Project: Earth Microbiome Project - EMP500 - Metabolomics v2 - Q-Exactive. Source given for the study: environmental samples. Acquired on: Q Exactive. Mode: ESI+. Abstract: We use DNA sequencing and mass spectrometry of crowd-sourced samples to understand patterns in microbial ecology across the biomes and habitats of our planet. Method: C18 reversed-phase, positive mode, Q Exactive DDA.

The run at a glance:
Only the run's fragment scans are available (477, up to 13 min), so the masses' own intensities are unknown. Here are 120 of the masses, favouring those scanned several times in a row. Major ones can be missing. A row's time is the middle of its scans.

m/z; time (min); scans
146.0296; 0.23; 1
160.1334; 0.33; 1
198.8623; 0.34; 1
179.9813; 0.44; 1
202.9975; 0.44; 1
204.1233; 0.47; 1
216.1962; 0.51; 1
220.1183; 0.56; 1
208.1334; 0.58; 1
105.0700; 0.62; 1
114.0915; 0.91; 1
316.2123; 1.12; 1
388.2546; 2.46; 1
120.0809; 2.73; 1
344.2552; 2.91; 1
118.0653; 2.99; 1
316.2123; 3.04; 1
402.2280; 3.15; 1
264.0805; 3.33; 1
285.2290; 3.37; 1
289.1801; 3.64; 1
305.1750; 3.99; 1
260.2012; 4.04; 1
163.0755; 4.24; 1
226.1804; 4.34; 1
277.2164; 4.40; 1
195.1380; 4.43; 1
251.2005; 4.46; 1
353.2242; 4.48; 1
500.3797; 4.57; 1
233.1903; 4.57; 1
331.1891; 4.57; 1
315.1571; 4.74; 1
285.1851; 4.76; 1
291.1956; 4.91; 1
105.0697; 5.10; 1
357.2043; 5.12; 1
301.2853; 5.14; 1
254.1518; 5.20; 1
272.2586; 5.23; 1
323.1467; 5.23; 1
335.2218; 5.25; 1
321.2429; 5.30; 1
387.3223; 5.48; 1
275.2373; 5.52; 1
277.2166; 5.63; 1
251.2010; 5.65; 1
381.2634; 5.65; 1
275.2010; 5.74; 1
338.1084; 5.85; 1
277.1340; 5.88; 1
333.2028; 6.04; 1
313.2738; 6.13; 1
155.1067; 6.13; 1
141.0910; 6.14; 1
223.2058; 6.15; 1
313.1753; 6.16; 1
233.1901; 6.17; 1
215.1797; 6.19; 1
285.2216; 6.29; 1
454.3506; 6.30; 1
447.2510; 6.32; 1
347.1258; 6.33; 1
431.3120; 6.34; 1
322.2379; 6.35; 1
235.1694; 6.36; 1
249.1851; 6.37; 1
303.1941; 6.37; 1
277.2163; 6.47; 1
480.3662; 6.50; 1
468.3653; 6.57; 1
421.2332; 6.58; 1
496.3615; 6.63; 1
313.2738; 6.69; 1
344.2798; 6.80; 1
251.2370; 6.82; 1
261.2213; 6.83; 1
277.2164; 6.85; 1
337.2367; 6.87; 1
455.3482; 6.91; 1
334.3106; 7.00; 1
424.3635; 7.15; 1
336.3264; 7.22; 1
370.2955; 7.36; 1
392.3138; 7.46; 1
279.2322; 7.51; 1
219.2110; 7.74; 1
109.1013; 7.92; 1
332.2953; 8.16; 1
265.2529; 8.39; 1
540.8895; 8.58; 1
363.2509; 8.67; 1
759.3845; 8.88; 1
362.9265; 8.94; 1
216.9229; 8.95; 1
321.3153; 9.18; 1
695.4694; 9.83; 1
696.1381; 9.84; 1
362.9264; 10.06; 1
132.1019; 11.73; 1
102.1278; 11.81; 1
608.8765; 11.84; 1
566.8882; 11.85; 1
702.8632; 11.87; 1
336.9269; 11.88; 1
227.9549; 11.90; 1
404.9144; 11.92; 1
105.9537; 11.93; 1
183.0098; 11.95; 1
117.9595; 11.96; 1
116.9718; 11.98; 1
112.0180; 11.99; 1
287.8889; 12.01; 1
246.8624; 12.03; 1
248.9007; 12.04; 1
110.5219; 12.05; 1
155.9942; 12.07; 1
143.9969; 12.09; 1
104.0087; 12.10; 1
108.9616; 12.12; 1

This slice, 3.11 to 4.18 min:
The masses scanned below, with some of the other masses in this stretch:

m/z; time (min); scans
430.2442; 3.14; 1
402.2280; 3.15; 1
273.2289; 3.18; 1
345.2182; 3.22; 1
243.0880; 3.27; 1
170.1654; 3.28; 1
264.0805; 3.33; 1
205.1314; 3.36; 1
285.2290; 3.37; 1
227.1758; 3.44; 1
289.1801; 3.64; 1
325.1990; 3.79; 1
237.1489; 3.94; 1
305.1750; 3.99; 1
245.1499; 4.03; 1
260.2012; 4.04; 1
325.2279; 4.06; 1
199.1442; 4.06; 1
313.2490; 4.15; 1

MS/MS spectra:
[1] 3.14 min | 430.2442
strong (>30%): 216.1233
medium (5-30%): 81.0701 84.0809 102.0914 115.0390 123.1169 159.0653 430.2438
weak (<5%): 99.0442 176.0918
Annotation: Ion formula C21H36NO8+; adduct and structure open. Confidence 0.99. Likely class: Carboxylic acids and derivatives.
Peak formulas, by exact mass: 81.0701 = C6H9+; 84.0809 = C5H10N+; 99.0442 = C5H7O2+; 102.0914 = C5H12NO+; 115.0390 = C5H7O3+; 123.1169 = C9H15+; 159.0653 = C7H11O4+; 176.0918 = C7H14NO4+; 216.1233 = C10H18NO4+; 430.2438 = precursor

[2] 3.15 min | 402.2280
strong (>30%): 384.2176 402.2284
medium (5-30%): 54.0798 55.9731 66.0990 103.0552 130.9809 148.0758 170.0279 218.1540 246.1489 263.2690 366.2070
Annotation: Tentatively C=CC1=CC2C3OC4(CCC(O4)C(C)CC(=O)C3O)CC(O)C3=NCCC32CC1 or a related isomer (C23H31NO5, [M+H]+). Confidence 0.58.
Structure candidates for C23H31NO5 [M+H]+, most likely first: C=CC1=CC2C3OC4(CCC(O4)C(C)CC(=O)C3O)CC(O)C3=NCCC32CC1 0.33; something else 0.67
Peak formulas, by exact mass: 103.0552 = C8H7+; 148.0758 = C9H10NO+; 218.1540 = C14H20NO+; 246.1489 = C15H20NO2+; 366.2070 = C23H28NO3+; 384.2176 = C23H30NO4+; 402.2284 = precursor

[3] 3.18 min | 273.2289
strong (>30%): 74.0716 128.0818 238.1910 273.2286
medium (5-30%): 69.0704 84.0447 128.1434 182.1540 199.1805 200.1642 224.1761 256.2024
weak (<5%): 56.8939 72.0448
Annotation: Ion formula probably C13H29N4O2+. Confidence 0.69.
Structure candidates for C13H28N4O2 [M+H]+, most likely first: 3-carbamimidamido-N-(2-methoxyheptyl)-2-methylpropanamide, CCCCCC(CNC(=O)C(C)CNC(=N)N)OC 0.39; CCCCCC(CNC(=O)C(C)CNC=NN)OC 0.06; something else 0.55
Peak formulas, by exact mass: 69.0704 = C5H9+; 72.0448 = C3H6NO+; 84.0447 = C4H6NO+; 128.0818 = C5H10N3O+; 128.1434 = C8H18N+; 182.1540 = C11H20NO+; 199.1805 = C11H23N2O+; 200.1642 = C11H22NO2+; 224.1761 = C12H22N3O+; 238.1910 = C13H24N3O+; 256.2024 = C13H26N3O2+; 273.2286 = precursor

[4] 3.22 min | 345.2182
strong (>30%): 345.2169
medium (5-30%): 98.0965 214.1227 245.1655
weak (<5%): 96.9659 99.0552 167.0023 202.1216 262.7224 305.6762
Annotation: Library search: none. Ranked ion formulas (unconfirmed): C20H29N2O3+ 0.36. Low-mass fragments fit 99.0552 C4H7N2O+, 98.0965 C6H12N+.

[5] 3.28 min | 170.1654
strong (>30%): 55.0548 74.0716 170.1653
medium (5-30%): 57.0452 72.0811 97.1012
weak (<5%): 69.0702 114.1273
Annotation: Ion C9H20N3+, likely [M+H]+ of C9H19N3; structure open. Confidence 0.93. Likely class: Organonitrogen compounds.
Structure candidates for C9H19N3 [M+H]+, most likely first: 2-methyl-1-(2,2,3,3-tetramethylcyclopropyl)guanidine, CN=C(N)NC1C(C)(C)C1(C)C 0.24; 2-methyl-1-[(1-propan-2-ylcyclopropyl)methyl]guanidine, CN=C(N)NCC1(C(C)C)CC1 0.07; something else 0.69
Peak formulas, by exact mass: 55.0548 = C4H7+; 57.0452 = C2H5N2+; 69.0702 = C5H9+; 72.0811 = C4H10N+; 97.1012 = C7H13+; 114.1273 = C7H16N+; 170.1653 = precursor

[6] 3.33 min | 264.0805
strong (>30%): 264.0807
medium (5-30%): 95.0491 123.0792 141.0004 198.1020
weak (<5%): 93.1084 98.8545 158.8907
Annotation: [M+H]+ of C12H13N3O2S, probably N-(4,6-dimethylpyrimidin-2-yl)benzenesulfonamide, Cc1cc(C)nc(NS(=O)(=O)c2ccccc2)n1. Confidence 0.74.
Structure candidates for C12H13N3O2S [M+H]+, most likely first: N-(4,6-dimethylpyrimidin-2-yl)benzenesulfonamide, Cc1cc(C)nc(NS(=O)(=O)c2ccccc2)n1 0.74; something else 0.26
Peak formulas, by exact mass: 95.0491 = C6H7O+; 123.0792 = C6H9N3+•; 141.0004 = C6H5O2S+ (*S(=O)(=O)c1ccccc1); 198.1020 = C12H12N3+; 264.0807 = precursor

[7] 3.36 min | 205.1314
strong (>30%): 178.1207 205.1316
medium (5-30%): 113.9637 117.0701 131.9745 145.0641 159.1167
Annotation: Ion formula probably C10H18N2NaO+. Confidence 0.83.
Peak formulas, by exact mass: 117.0701 = C9H9+; 178.1207 = C9H17NNaO+; 205.1316 = precursor

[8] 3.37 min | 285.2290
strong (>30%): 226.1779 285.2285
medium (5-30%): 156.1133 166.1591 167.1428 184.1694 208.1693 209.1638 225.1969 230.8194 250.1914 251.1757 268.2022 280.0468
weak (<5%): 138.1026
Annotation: Ion formula probably C14H29N4O2+. Confidence 0.56.
Peak formulas, by exact mass: 138.1026 = C7H12N3+; 156.1133 = C7H14N3O+; 166.1591 = C11H20N+; 167.1428 = C11H19O+; 184.1694 = C11H22NO+; 208.1693 = C13H22NO+; 225.1969 = C13H25N2O+; 250.1914 = C14H24N3O+; 268.2022 = C14H26N3O2+; 285.2285 = precursor

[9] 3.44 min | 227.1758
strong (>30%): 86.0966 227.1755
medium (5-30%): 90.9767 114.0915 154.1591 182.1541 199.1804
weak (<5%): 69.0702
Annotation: Ion formula C12H23N2O2+; adduct and structure open. Confidence 1.00. Likely class: Carboxylic acids and derivatives.
Peak formulas, by exact mass: 69.0702 = C5H9+; 86.0966 = C5H12N+; 114.0915 = C6H12NO+; 154.1591 = C10H20N+; 182.1541 = C11H20NO+; 199.1804 = C11H23N2O+; 227.1755 = precursor

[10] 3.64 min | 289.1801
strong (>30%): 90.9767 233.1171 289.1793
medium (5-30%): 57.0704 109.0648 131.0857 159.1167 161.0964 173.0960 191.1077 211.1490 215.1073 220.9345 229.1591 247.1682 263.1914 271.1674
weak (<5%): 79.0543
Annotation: Ion formula probably C18H25O3+.

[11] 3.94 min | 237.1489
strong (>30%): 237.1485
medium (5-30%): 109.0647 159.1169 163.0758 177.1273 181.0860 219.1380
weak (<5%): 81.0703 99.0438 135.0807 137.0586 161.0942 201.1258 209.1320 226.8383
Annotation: Ion formula C14H21O3+; adduct and structure open. Confidence 1.00.
Peak formulas, by exact mass: 81.0703 = C6H9+; 99.0438 = C5H7O2+; 109.0647 = C7H9O+; 135.0807 = C9H11O+; 159.1169 = C12H15+; 163.0758 = C10H11O2+; 177.1273 = C12H17O+; 181.0860 = C10H13O3+; 219.1380 = C14H19O2+; 237.1485 = precursor

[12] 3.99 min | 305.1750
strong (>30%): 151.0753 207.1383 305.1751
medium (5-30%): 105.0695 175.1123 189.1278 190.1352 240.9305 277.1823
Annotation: Ion formula C18H25O4+; adduct and structure open. Confidence 0.99.
Peak formulas, by exact mass: 105.0695 = C8H9+; 151.0753 = C9H11O2+; 175.1123 = C12H15O+; 189.1278 = C13H17O+; 207.1383 = C13H19O2+; 305.1751 = precursor

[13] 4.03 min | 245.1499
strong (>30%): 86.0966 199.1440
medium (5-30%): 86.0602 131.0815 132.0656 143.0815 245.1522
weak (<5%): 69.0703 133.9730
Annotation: Ion C11H21N2O4+, likely [M+H]+ of C11H20N2O4; structure open. Confidence 0.96.
Peak formulas, by exact mass: 69.0703 = C5H9+; 86.0602 = C4H8NO+; 86.0966 = C5H12N+; 131.0815 = C5H11N2O2+; 132.0656 = C5H10NO3+; 143.0815 = C6H11N2O2+; 199.1440 = C10H19N2O2+; 245.1522 = precursor

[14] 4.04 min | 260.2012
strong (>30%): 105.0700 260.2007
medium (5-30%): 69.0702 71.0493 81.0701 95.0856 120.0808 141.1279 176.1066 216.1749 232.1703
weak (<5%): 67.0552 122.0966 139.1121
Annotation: Ion formula C17H26NO+; adduct and structure open. Confidence 1.00.
Peak formulas, by exact mass: 67.0552 = C5H7+; 69.0702 = C5H9+; 71.0493 = C4H7O+; 81.0701 = C6H9+; 95.0856 = C7H11+; 105.0700 = C8H9+; 120.0808 = C8H10N+; 122.0966 = C8H12N+; 139.1121 = C9H15O+; 141.1279 = C9H17O+; 176.1066 = C11H14NO+; 216.1749 = C15H22N+; 232.1703 = C15H22NO+; 260.2007 = precursor

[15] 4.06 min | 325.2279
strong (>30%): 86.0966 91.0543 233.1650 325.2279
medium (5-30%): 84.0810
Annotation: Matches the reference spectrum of Denatonium. Formula C21H29N2O, ion [M]+, structure CC[N+](CC)(CC(=O)Nc1c(C)cccc1C)Cc1ccccc1.
Peak formulas, by exact mass: 84.0810 = C5H10N+; 86.0966 = C5H12N+; 91.0543 = C7H7+ benzyl/tropylium; 233.1650 = C14H21N2O+; 325.2279 = precursor

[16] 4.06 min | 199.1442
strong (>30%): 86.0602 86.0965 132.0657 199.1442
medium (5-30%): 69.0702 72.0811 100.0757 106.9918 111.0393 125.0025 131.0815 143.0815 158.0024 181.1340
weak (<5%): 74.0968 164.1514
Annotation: Ion formula C10H19N2O2+; adduct and structure open. Confidence 0.92.
Peak formulas, by exact mass: 69.0702 = C5H9+; 72.0811 = C4H10N+; 74.0968 = C4H12N+; 86.0602 = C4H8NO+; 86.0965 = C5H12N+; 100.0757 = C5H10NO+; 131.0815 = C5H11N2O2+; 143.0815 = C6H11N2O2+; 181.1340 = C10H17N2O+; 199.1442 = precursor

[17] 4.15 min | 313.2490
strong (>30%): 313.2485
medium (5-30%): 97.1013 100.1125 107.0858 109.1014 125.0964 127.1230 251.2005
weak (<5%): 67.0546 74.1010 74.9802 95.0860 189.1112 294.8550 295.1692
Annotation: Ion formula probably C17H33N2O3+. Confidence 0.76.
Peak formulas, by exact mass: 67.0546 = C5H7+; 95.0860 = C7H11+; 97.1013 = C7H13+; 100.1125 = C6H14N+; 107.0858 = C8H11+; 109.1014 = C8H13+; 125.0964 = C8H13O+; 127.1230 = C7H15N2+; 251.2005 = C16H27O2+; 313.2485 = precursor

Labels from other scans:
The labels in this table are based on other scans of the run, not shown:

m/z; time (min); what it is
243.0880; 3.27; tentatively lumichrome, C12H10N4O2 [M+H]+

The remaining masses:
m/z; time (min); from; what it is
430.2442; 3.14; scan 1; C21H36NO8+
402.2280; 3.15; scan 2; tentatively C=CC1=CC2C3OC4(CCC(O4)C(C)CC(=O)C3O)CC(O)C3=NCCC32CC1 or an isomer, C23H31NO5 [M+H]+
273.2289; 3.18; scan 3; tentatively C13H29N4O2+
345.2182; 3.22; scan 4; unknown
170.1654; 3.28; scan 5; probably C9H19N3 [M+H]+
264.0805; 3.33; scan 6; likely N-(4,6-dimethylpyrimidin-2-yl)benzenesulfonamide, C12H13N3O2S [M+H]+, often an added standard
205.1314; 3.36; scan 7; tentatively C10H18N2NaO+
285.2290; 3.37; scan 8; tentatively C14H29N4O2+
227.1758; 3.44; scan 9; C12H23N2O2+
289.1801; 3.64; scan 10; tentatively C18H25O3+
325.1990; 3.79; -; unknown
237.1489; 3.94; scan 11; C14H21O3+
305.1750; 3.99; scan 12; C18H25O4+
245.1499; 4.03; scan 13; probably C11H20N2O4 [M+H]+
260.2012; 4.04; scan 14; C17H26NO+
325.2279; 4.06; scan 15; putatively Denatonium, C21H29N2O [M]+, usually a lab contaminant
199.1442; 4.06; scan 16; C10H19N2O2+
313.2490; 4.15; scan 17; tentatively C17H33N2O3+